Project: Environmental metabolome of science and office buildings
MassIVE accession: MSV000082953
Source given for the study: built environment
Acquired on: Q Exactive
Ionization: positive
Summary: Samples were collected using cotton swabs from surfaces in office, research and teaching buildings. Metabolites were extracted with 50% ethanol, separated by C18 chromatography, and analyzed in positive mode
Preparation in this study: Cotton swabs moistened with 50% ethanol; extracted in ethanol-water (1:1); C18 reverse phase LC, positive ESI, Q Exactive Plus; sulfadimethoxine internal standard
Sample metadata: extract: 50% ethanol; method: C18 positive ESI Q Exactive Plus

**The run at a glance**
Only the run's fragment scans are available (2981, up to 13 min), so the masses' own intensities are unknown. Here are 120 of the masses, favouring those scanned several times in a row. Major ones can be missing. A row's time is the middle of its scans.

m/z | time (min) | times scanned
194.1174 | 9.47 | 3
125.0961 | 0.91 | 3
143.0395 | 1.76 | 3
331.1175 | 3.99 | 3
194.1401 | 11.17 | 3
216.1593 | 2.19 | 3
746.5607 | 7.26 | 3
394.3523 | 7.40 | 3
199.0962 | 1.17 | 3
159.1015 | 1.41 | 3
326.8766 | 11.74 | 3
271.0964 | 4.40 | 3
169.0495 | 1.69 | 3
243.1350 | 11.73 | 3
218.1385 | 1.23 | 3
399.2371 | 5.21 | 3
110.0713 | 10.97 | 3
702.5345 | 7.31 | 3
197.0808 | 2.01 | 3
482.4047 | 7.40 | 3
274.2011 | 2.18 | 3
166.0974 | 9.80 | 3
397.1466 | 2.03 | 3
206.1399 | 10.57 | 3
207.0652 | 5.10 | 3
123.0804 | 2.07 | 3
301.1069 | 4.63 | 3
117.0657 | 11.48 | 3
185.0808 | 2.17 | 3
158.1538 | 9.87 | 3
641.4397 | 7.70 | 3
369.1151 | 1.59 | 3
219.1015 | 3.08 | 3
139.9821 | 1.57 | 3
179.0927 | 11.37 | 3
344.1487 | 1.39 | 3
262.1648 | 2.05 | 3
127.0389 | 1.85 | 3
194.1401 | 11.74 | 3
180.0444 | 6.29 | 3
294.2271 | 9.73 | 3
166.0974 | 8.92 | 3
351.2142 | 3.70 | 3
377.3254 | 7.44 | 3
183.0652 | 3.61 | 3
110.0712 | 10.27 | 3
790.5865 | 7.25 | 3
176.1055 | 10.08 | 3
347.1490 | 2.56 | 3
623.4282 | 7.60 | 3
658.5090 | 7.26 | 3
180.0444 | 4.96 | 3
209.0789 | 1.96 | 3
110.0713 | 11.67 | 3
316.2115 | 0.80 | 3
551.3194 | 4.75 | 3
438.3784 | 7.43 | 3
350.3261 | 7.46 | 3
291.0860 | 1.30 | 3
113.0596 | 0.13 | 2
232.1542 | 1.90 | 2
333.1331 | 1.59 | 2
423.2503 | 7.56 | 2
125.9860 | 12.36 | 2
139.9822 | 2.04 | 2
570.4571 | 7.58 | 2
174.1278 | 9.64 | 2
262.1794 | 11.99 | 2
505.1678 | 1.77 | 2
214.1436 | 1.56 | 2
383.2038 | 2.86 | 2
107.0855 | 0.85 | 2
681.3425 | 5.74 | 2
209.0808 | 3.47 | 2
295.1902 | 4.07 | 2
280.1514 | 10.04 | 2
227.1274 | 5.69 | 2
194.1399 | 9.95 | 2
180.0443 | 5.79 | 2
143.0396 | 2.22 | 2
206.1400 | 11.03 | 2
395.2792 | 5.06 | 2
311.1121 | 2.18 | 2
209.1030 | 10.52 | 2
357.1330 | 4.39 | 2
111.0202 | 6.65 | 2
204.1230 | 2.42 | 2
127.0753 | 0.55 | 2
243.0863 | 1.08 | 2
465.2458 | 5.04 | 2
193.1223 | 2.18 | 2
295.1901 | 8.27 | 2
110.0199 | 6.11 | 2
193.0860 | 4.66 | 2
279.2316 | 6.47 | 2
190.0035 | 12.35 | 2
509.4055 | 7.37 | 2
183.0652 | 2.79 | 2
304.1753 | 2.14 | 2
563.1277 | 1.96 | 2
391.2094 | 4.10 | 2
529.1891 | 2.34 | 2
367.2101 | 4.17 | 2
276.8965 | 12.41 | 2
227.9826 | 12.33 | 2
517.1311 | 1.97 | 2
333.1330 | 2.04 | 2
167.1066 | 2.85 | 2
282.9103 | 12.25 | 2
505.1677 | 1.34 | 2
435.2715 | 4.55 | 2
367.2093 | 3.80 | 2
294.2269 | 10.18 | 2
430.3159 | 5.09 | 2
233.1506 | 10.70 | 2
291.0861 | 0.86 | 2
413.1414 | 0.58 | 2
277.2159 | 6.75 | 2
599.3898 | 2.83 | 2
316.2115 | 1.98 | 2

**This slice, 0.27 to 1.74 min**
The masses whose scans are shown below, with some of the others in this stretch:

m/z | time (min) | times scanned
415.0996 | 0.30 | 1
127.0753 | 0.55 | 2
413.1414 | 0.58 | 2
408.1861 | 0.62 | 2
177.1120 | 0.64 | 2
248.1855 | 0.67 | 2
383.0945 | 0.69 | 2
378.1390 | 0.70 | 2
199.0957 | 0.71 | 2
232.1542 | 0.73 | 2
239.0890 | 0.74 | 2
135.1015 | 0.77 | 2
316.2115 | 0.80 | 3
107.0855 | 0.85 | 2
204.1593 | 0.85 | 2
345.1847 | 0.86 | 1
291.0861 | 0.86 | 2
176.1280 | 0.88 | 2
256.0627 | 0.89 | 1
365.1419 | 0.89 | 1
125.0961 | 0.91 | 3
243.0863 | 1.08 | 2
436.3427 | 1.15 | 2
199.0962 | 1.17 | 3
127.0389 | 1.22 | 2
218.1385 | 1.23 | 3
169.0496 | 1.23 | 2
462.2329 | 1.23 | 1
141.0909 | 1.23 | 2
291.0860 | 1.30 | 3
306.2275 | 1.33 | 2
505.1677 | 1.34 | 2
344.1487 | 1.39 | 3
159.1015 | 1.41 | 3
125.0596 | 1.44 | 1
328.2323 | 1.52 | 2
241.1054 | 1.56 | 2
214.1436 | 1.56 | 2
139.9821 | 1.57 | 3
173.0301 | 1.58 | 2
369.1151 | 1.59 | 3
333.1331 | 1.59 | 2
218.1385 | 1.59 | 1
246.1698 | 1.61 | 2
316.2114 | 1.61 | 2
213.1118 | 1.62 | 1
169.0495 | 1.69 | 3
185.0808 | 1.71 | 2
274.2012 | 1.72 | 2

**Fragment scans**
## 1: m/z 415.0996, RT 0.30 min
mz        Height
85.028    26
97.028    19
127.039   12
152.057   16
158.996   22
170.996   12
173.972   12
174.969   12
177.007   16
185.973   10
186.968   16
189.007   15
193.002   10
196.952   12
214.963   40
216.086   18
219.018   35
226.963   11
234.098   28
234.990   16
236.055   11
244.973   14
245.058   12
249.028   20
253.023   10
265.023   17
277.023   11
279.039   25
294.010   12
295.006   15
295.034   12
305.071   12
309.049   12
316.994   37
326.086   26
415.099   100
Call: Small ions: 127.039 C6H7O3+, 97.028 C5H5O2+, 85.028 C4H5O2+.

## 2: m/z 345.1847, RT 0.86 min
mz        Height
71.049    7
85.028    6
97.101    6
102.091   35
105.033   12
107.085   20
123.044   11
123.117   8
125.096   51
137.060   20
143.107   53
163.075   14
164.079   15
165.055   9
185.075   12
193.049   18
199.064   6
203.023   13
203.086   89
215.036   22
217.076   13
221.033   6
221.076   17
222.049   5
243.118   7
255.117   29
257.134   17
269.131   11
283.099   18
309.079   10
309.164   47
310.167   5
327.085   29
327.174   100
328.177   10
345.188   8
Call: Best ion formula, uncertain: C24H25O2+. Another ion of the same compound would help confirm this.
Annotated peaks:
m/z 71.049 C4H7O+
m/z 85.028 C4H5O2+
m/z 97.101 C7H13+
m/z 105.033 C7H5O+
m/z 107.085 C8H11+
m/z 123.044 C7H7O2+
m/z 123.117 C9H15+
m/z 137.060 C8H9O2+
m/z 143.107 C8H15O2+
m/z 163.075 C10H11O2+ (loss of C14H14)
m/z 203.086 C16H11+ (loss of C8H14O2)
m/z 255.117 C20H15+ (loss of C4H10O2)
m/z 309.164 C24H21+ (loss of 2 H2O)
m/z 327.174 C24H23O+ (loss of H2O)
m/z 345.188 precursor

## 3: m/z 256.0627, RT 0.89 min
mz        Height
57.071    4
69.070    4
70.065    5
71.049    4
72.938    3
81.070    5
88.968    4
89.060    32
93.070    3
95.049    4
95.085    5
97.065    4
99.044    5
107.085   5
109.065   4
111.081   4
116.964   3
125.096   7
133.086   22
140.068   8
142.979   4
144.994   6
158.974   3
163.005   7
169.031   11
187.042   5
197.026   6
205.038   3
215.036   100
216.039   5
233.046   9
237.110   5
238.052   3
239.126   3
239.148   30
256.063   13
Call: Likely iron adduct ion: FeC10H18NO3+.

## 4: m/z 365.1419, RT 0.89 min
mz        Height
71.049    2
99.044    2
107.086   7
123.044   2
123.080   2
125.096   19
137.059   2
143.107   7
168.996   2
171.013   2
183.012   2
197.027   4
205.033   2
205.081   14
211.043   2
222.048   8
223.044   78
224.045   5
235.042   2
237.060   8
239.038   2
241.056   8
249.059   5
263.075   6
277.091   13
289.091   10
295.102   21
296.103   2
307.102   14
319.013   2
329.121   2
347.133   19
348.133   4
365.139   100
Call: Small ions: 143.107 C8H15O2+, 107.086 C8H11+.

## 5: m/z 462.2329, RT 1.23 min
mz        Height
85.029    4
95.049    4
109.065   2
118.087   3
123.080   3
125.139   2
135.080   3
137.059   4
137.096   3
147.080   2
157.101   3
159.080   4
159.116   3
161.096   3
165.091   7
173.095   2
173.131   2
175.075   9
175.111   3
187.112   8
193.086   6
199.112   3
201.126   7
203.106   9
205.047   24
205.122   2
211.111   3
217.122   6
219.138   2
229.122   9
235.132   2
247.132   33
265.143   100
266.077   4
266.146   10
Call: Ion C21H36NO10+, likely [M+NH4]+ of C21H32O10; structure open.
Possible structures for C21H32O10 [M+NH4]+ (probability):
dihydrophaseic acid 4-O-glucoside, CC(C=CC1(O)C2(C)COC1(C)CC(OC1OC(CO)C(O)C(O)C1O)C2)=CC(=O)O (0.27)
CC1C2(OC3OC(CO)C(O)C(O)C3O)CC34CC(=O)OC3(CC(O)C4C)C1(C)CO2 (0.05)
none of these (0.68)
Annotated peaks:
m/z 137.059 C8H9O2+
m/z 165.091 C10H13O2+
m/z 175.075 C11H11O2+
m/z 187.112 C13H15O+
m/z 193.086 C11H13O3+
m/z 201.126 C14H17O+
m/z 203.106 C13H15O2+
m/z 217.122 C14H17O2+
m/z 229.122 C15H17O2+
m/z 247.132 C15H19O3+
m/z 265.143 C15H21O4+ (loss of C6H15NO6)

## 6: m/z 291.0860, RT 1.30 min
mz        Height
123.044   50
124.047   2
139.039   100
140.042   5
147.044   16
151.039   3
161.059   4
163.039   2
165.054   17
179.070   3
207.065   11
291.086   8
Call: C15H14O6, seen as [M+H]+. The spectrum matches epicatechin, Oc1cc(O)c2c(c1)OC(c1ccc(O)c(O)c1)C(O)C2 (MSI level 2). The isomer 3`,4,4`,5,7-Pentahydroxyflavan (Oc1cc(O)c2c(c1)OC(c1ccc(O)c(O)c1)CC2O) fits about as well.
Annotated peaks:
m/z 123.044 C7H7O2+ (loss of C8H8O4)
m/z 139.039 C7H7O3+ (loss of C8H8O3)
m/z 147.044 C9H7O2+ (loss of C6H8O4)
m/z 151.039 C8H7O3+ (loss of C7H8O3)
m/z 161.059 C10H9O2+ (loss of C5H6O4)
m/z 163.039 C9H7O3+ (loss of C6H8O3)
m/z 165.054 C9H9O3+ (loss of C6H6O3)
m/z 179.070 C10H11O3+ (loss of C5H4O3)
m/z 207.065 C11H11O4+ (loss of C4H4O2)
m/z 291.086 precursor

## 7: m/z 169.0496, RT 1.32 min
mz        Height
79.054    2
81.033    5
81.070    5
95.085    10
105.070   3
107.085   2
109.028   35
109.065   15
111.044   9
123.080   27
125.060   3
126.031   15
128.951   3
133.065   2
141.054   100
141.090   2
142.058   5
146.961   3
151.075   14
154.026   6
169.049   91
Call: Ion C8H9O4+, likely [M+H]+ of C8H8O4; structure open.
Possible structures for C8H8O4 [M+H]+ (probability):
2,6-Dimethoxyquinone, COC1=CC(=O)C=C(OC)C1=O (0.18)
2,5-Dimethoxy-1,4-benzoquinone, COC1=CC(=O)C(OC)=CC1=O (0.14)
4,5-dimethoxycyclohexa-3,5-diene-1,2-dione, COC1=CC(=O)C(=O)C=C1OC (0.05)
3,5-dimethoxycyclohexa-3,5-diene-1,2-dione, COC1=CC(=O)C(=O)C(OC)=C1 (0.04)
none of these (0.59)
Annotated peaks:
m/z 81.033 C5H5O+ (loss of C3H4O3)
m/z 81.070 C6H9+ (loss of C2O4)
m/z 109.028 C6H5O2+ (loss of C2H4O2)
m/z 111.044 C6H7O2+ (loss of C2H2O2)
m/z 126.031 C6H6O3+•
m/z 141.054 C7H9O3+ (loss of CO)
m/z 169.049 precursor

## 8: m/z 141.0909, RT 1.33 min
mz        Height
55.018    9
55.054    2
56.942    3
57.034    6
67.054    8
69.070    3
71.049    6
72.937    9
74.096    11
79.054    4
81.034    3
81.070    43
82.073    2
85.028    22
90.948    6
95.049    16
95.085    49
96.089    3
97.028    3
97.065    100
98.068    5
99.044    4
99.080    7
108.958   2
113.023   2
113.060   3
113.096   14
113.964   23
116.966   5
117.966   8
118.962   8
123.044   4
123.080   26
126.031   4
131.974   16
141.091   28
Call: Composition C8H13O2+; not identified further.
Annotated peaks:
m/z 55.018 C3H3O+ (loss of C5H10O)
m/z 57.034 C3H5O+ (loss of C5H8O)
m/z 67.054 C5H7+ (loss of C3H6O2)
m/z 71.049 C4H7O+ (loss of C4H6O)
m/z 79.054 C6H7+ (loss of C2H6O2)
m/z 81.070 C6H9+ (loss of C2H4O2)
m/z 85.028 C4H5O2+ (loss of C4H8)
m/z 95.049 C6H7O+ (loss of C2H6O)
m/z 95.085 C7H11+ (loss of CH2O2)
m/z 97.065 C6H9O+ (loss of C2H4O)
m/z 99.044 C5H7O2+ (loss of C3H6)
m/z 99.080 C6H11O+ (loss of C2H2O)
m/z 113.096 C7H13O+ (loss of CO)
m/z 123.080 C8H11O+ (loss of H2O)
m/z 141.091 precursor

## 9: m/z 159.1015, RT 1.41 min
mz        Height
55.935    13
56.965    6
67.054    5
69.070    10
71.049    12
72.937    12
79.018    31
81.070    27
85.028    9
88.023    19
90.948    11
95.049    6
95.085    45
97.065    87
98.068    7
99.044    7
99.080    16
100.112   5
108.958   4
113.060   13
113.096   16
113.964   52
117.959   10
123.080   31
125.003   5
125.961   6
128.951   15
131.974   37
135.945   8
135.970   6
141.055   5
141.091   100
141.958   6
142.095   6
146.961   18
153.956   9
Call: Ion C8H15O3+, likely [M+H]+ of C8H14O3; structure open.
Annotated peaks:
m/z 67.054 C5H7+ (loss of C3H8O3)
m/z 69.070 C5H9+ (loss of C3H6O3)
m/z 71.049 C4H7O+ (loss of C4H8O2)
m/z 79.018 C5H3O+
m/z 81.070 C6H9+ (loss of C2H6O3)
m/z 85.028 C4H5O2+ (loss of C4H10O)
m/z 95.049 C6H7O+
m/z 95.085 C7H11+ (loss of CH2O2 + H2O)
m/z 97.065 C6H9O+ (loss of C2H6O2)
m/z 99.044 C5H7O2+ (loss of C3H8O)
m/z 99.080 C6H11O+ (loss of C2H4O2)
m/z 113.060 C6H9O2+ (loss of C2H6O)
m/z 113.096 C7H13O+ (loss of CH2O2)
m/z 123.080 C8H11O+ (loss of 2 H2O)
m/z 141.091 C8H13O2+ (loss of H2O)

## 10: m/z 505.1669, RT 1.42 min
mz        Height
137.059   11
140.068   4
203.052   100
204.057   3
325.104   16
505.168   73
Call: [M+Na]+ of C23H30O11. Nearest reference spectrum Hovetrichoside A, COc1cc(C(CO)C(OC2OC(CO)C(O)C(O)C2O)c2ccc(O)c(OC)c2)ccc1O; the fit is partial, so an isomer is as likely.
Annotated peaks:
m/z 137.059 C8H9O2+
m/z 203.052 C6H12NaO6+
m/z 325.104 C17H18NaO5+ (loss of C6H12O6)
m/z 505.168 precursor

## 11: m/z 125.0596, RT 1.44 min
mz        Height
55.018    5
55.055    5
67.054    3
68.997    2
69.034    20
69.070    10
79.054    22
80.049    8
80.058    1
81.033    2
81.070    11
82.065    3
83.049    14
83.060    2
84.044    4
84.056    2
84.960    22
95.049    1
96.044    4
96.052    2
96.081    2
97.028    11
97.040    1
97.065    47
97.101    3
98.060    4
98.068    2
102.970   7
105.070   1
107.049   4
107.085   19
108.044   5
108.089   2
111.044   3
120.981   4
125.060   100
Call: Ion C7H9O2+, likely [M+H]+ of C7H8O2; structure open.
Possible structures for C7H8O2 [M+H]+ (probability):
Methylhydroquinone, Cc1cc(O)ccc1O (0.05)
Gastrodigenin, OCc1ccc(O)cc1 (0.04)
3-hydroxybenzyl alcohol, OCc1cccc(O)c1 (0.04)
none of these (0.87)
Annotated peaks:
m/z 55.018 C3H3O+ (loss of C4H6O)
m/z 55.055 C4H7+ (loss of C3H2O2)
m/z 67.054 C5H7+ (loss of C2H2O2)
m/z 68.997 C3HO2+ (loss of C4H8)
m/z 69.034 C4H5O+ (loss of C3H4O)
m/z 69.070 C5H9+ (loss of C2O2)
m/z 79.054 C6H7+ (loss of CH2O2)
m/z 81.070 C6H9+ (loss of CO2)
m/z 83.049 C5H7O+ (loss of C2H2O)
m/z 97.028 C5H5O2+ (loss of C2H4)
m/z 97.065 C6H9O+ (loss of CO)
m/z 107.049 C7H7O+ (loss of H2O)
m/z 111.044 C6H7O2+ (loss of CH2)
m/z 125.060 precursor

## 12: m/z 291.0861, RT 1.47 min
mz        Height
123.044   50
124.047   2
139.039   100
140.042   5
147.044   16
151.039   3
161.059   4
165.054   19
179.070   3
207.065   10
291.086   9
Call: epicatechin, C15H14O6, [M+H]+, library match (level 2). SMILES Oc1cc(O)c2c(c1)OC(c1ccc(O)c(O)c1)C(O)C2 Alternative with the same formula: 3`,4,4`,5,7-Pentahydroxyflavan (Oc1cc(O)c2c(c1)OC(c1ccc(O)c(O)c1)CC2O).
Annotated peaks:
m/z 123.044 C7H7O2+ (loss of C8H8O4)
m/z 139.039 C7H7O3+ (loss of C8H8O3)
m/z 147.044 C9H7O2+ (loss of C6H8O4)
m/z 151.039 C8H7O3+ (loss of C7H8O3)
m/z 161.059 C10H9O2+ (loss of C5H6O4)
m/z 165.054 C9H9O3+ (loss of C6H6O3)
m/z 179.070 C10H11O3+ (loss of C5H4O3)
m/z 207.065 C11H11O4+ (loss of C4H4O2)
m/z 291.086 precursor

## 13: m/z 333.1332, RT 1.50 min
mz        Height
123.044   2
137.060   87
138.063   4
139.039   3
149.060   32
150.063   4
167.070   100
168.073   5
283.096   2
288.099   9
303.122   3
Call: Composition C18H21O6+; not identified further.
Annotated peaks:
m/z 137.060 C8H9O2+ (loss of C10H12O4)
m/z 149.060 C9H9O2+ (loss of C9H12O4)
m/z 167.070 C9H11O3+ (loss of C9H10O3)

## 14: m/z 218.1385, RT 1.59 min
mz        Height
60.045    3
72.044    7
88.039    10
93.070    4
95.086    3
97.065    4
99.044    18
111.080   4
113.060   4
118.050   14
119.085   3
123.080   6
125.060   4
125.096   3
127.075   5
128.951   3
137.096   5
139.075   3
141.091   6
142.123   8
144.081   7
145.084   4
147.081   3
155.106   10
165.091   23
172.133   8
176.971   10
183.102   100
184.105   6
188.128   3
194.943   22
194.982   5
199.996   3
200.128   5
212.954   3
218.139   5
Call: Composition C10H20NO4+; not identified further.
Annotated peaks:
m/z 97.065 C6H9O+ (loss of C4H11NO3)
m/z 99.044 C5H7O2+ (loss of C5H13NO2)
m/z 113.060 C6H9O2+ (loss of C4H11NO2)
m/z 123.080 C8H11O+
m/z 127.075 C7H11O2+ (loss of C3H9NO2)
m/z 137.096 C9H13O+
m/z 141.091 C8H13O2+ (loss of C2H7NO2)
m/z 155.106 C9H15O2+ (loss of CH5NO2)
m/z 165.091 C10H13O2+ (loss of 2 H2O + NH3)
m/z 172.133 C9H18NO2+ (loss of CH2O2)
m/z 183.102 C10H15O3+ (loss of H2O + NH3)
m/z 200.128 C10H18NO3+ (loss of H2O)
m/z 218.139 precursor

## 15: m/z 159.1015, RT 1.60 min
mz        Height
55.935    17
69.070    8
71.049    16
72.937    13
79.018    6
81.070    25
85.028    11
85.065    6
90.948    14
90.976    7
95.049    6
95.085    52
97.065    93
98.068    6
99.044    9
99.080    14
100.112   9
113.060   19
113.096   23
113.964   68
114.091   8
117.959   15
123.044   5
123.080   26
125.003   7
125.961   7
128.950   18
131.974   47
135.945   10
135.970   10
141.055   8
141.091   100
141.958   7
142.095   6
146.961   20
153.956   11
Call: Ion C8H15O3+, likely [M+H]+ of C8H14O3; structure open.
Annotated peaks:
m/z 69.070 C5H9+ (loss of C3H6O3)
m/z 71.049 C4H7O+ (loss of C4H8O2)
m/z 79.018 C5H3O+
m/z 81.070 C6H9+ (loss of C2H6O3)
m/z 85.028 C4H5O2+ (loss of C4H10O)
m/z 85.065 C5H9O+ (loss of C3H6O2)
m/z 95.049 C6H7O+
m/z 95.085 C7H11+ (loss of CH2O2 + H2O)
m/z 97.065 C6H9O+ (loss of C2H6O2)
m/z 99.044 C5H7O2+ (loss of C3H8O)
m/z 99.080 C6H11O+ (loss of C2H4O2)
m/z 113.060 C6H9O2+ (loss of C2H6O)
m/z 113.096 C7H13O+ (loss of CH2O2)
m/z 123.080 C8H11O+ (loss of 2 H2O)
m/z 141.091 C8H13O2+ (loss of H2O)

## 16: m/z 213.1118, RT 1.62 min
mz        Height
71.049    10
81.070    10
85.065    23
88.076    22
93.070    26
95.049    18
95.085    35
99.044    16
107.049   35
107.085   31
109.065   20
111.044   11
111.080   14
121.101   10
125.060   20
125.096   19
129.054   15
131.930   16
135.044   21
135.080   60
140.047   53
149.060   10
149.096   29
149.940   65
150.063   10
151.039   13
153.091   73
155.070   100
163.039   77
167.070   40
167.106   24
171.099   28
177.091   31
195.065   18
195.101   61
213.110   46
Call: Ion C11H17O4+, likely [M+H]+ of C11H16O4; structure open.
Annotated peaks:
m/z 71.049 C4H7O+ (loss of C7H10O3)
m/z 81.070 C6H9+ (loss of C5H8O4)
m/z 85.065 C5H9O+ (loss of C6H8O3)
m/z 93.070 C7H9+ (loss of C4H8O4)
m/z 95.049 C6H7O+ (loss of C5H10O3)
m/z 95.085 C7H11+ (loss of C4H6O4)
m/z 99.044 C5H7O2+ (loss of C6H10O2)
m/z 107.049 C7H7O+ (loss of C4H10O3)
m/z 107.085 C8H11+ (loss of C3H6O4)
m/z 109.065 C7H9O+ (loss of C4H8O3)
m/z 111.044 C6H7O2+ (loss of C5H10O2)
m/z 111.080 C7H11O+ (loss of C4H6O3)
m/z 125.060 C7H9O2+ (loss of C4H8O2)
m/z 129.054 C6H9O3+ (loss of C5H8O)
m/z 135.044 C8H7O2+
m/z 135.080 C9H11O+ (loss of C2H6O3)
m/z 140.047 C7H8O3+•
m/z 149.060 C9H9O2+
m/z 149.096 C10H13O+ (loss of CH2O2 + H2O)
m/z 151.039 C8H7O3+
m/z 153.091 C9H13O2+ (loss of C2H4O2)
m/z 155.070 C8H11O3+ (loss of C3H6O)
m/z 167.070 C9H11O3+ (loss of C2H6O)
m/z 167.106 C10H15O2+ (loss of CH2O2)
m/z 177.091 C11H13O2+ (loss of 2 H2O)
m/z 195.101 C11H15O3+ (loss of H2O)
m/z 213.110 precursor

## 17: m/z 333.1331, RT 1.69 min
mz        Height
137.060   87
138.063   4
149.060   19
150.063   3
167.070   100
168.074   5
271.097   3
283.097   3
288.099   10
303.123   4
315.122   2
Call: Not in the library, but it fragments like Epiafzelechin Trimethyl Ether (COc1ccc(C2Oc3cc(OC)cc(OC)c3CC2O)cc1) offset by +15.9949 = +O. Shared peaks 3, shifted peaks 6. So [M+H]+ of C18H20O6. Treat the relationship as a lead only.
Annotated peaks:
m/z 137.060 C8H9O2+ (loss of C10H12O4)
m/z 167.070 C9H11O3+ (loss of C9H10O3)

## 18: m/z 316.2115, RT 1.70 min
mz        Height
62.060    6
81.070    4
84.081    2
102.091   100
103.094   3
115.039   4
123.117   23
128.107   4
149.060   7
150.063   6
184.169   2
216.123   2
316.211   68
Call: Ion C16H30NO5+, likely [M+H]+ of C16H29NO5; structure open.
Possible structures for C16H29NO5 [M+H]+ (probability):
COC(=O)CCC(=O)OCCN1C(C)(C)CC(O)CC1(C)C (0.11)
CC1(C)CC(OC(=O)CCCC(=O)O)CC(C)(C)N1CCO (in silico) (0.03)
COC(=O)CCC(=O)OC1CC(C)(C)N(CCO)C(C)(C)C1 (in silico) (0.03)
none of these (0.83)
Annotated peaks:
m/z 62.060 C2H8NO+
m/z 81.070 C6H9+
m/z 102.091 C5H12NO+
m/z 123.117 C9H15+ (loss of C7H15NO5)
m/z 149.060 C9H9O2+
m/z 316.211 precursor

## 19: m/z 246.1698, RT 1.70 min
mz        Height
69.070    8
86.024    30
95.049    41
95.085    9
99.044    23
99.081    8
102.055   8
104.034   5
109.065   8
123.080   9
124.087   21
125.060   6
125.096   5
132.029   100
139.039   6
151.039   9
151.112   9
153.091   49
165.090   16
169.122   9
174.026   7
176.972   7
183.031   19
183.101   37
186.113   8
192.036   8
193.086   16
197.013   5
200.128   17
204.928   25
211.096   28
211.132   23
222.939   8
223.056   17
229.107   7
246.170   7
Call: Composition C12H24NO4+; not identified further.
Annotated peaks:
m/z 69.070 C5H9+ (loss of C7H15NO4)
m/z 95.049 C6H7O+
m/z 95.085 C7H11+ (loss of C5H13NO4)
m/z 99.044 C5H7O2+ (loss of C7H17NO2)
m/z 99.081 C6H11O+ (loss of C6H13NO3)
m/z 109.065 C7H9O+
m/z 123.080 C8H11O+
m/z 125.060 C7H9O2+
m/z 151.112 C10H15O+
m/z 153.091 C9H13O2+
m/z 165.090 C10H13O2+
m/z 169.122 C10H17O2+ (loss of C2H7NO2)
m/z 183.101 C10H15O3+
m/z 186.113 C9H16NO3+ (loss of C3H8O)
m/z 200.128 C10H18NO3+ (loss of C2H6O)
m/z 211.132 C12H19O3+ (loss of H2O + NH3)
m/z 246.170 precursor

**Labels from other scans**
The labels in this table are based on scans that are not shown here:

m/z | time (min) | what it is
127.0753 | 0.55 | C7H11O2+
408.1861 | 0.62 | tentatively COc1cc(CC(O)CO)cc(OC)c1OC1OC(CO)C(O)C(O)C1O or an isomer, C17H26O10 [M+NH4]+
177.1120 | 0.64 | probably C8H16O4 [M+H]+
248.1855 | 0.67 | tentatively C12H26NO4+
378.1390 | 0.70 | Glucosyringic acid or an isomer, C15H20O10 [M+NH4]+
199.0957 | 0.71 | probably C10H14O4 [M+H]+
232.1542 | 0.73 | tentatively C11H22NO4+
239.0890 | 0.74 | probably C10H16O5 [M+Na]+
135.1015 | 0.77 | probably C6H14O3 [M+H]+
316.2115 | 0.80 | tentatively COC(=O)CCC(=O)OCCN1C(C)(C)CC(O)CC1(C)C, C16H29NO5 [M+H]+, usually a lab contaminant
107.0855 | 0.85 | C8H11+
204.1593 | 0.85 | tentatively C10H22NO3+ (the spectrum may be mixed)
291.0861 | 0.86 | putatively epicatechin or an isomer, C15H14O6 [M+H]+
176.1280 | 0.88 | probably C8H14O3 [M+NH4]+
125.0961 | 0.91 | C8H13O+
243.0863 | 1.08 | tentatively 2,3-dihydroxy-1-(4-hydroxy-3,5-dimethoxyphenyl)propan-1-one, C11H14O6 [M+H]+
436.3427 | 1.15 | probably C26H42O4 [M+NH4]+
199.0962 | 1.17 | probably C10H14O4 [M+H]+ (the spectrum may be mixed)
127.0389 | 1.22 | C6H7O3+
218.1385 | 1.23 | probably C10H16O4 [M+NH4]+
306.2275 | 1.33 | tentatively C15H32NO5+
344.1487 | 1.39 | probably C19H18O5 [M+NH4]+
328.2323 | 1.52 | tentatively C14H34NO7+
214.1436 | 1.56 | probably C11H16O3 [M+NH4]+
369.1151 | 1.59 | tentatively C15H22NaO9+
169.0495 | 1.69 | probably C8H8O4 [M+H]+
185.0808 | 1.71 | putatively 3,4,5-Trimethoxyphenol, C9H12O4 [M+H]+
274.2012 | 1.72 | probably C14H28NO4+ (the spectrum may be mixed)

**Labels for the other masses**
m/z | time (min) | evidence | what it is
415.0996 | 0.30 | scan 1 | not assigned
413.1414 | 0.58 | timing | probably [M+Na]+ of the molecule that gives 408.1861 (tentatively COc1cc(CC(O)CO)cc(OC)c1OC1OC(CO)C(O)C(O)C1O or an isomer)
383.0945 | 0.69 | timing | probably [M+Na]+ of the molecule that gives 378.1390 (Glucosyringic acid or an isomer)
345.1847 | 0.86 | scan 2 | tentatively C24H25O2+
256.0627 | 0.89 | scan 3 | probably an iron adduct ion
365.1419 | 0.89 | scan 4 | not assigned
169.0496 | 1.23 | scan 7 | probably C8H8O4 [M+H]+
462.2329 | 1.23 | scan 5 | probably C21H32O10 [M+NH4]+
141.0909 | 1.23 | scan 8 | C8H13O2+
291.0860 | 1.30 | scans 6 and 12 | putatively epicatechin or an isomer, C15H14O6 [M+H]+
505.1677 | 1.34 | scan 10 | tentatively Hovetrichoside A or an isomer, C23H30O11 [M+Na]+
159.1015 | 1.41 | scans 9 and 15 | probably C8H14O3 [M+H]+
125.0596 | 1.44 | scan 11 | probably C7H8O2 [M+H]+
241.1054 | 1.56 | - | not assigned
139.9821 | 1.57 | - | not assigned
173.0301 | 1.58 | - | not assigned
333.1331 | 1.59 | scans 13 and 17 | probably C18H20O6 [M+H]+
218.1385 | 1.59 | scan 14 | C10H20NO4+
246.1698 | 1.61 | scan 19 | C12H24NO4+
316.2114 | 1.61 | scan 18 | probably C16H29NO5 [M+H]+
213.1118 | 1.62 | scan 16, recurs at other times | probably C11H16O4 [M+H]+ (perhaps background, or a peak's tail)

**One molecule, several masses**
- At 0.62 min, 2 masses probably come from one molecule, tentatively COc1cc(CC(O)CO)cc(OC)c1OC1OC(CO)C(O)C(O)C1O or an isomer (C17H26O10): 408.1861 [M+NH4]+ and 413.1414 [M+Na]+.
- At 0.70 min, 2 masses probably come from one molecule, Glucosyringic acid or an isomer (C15H20O10): 378.1390 [M+NH4]+ and 383.0945 [M+Na]+.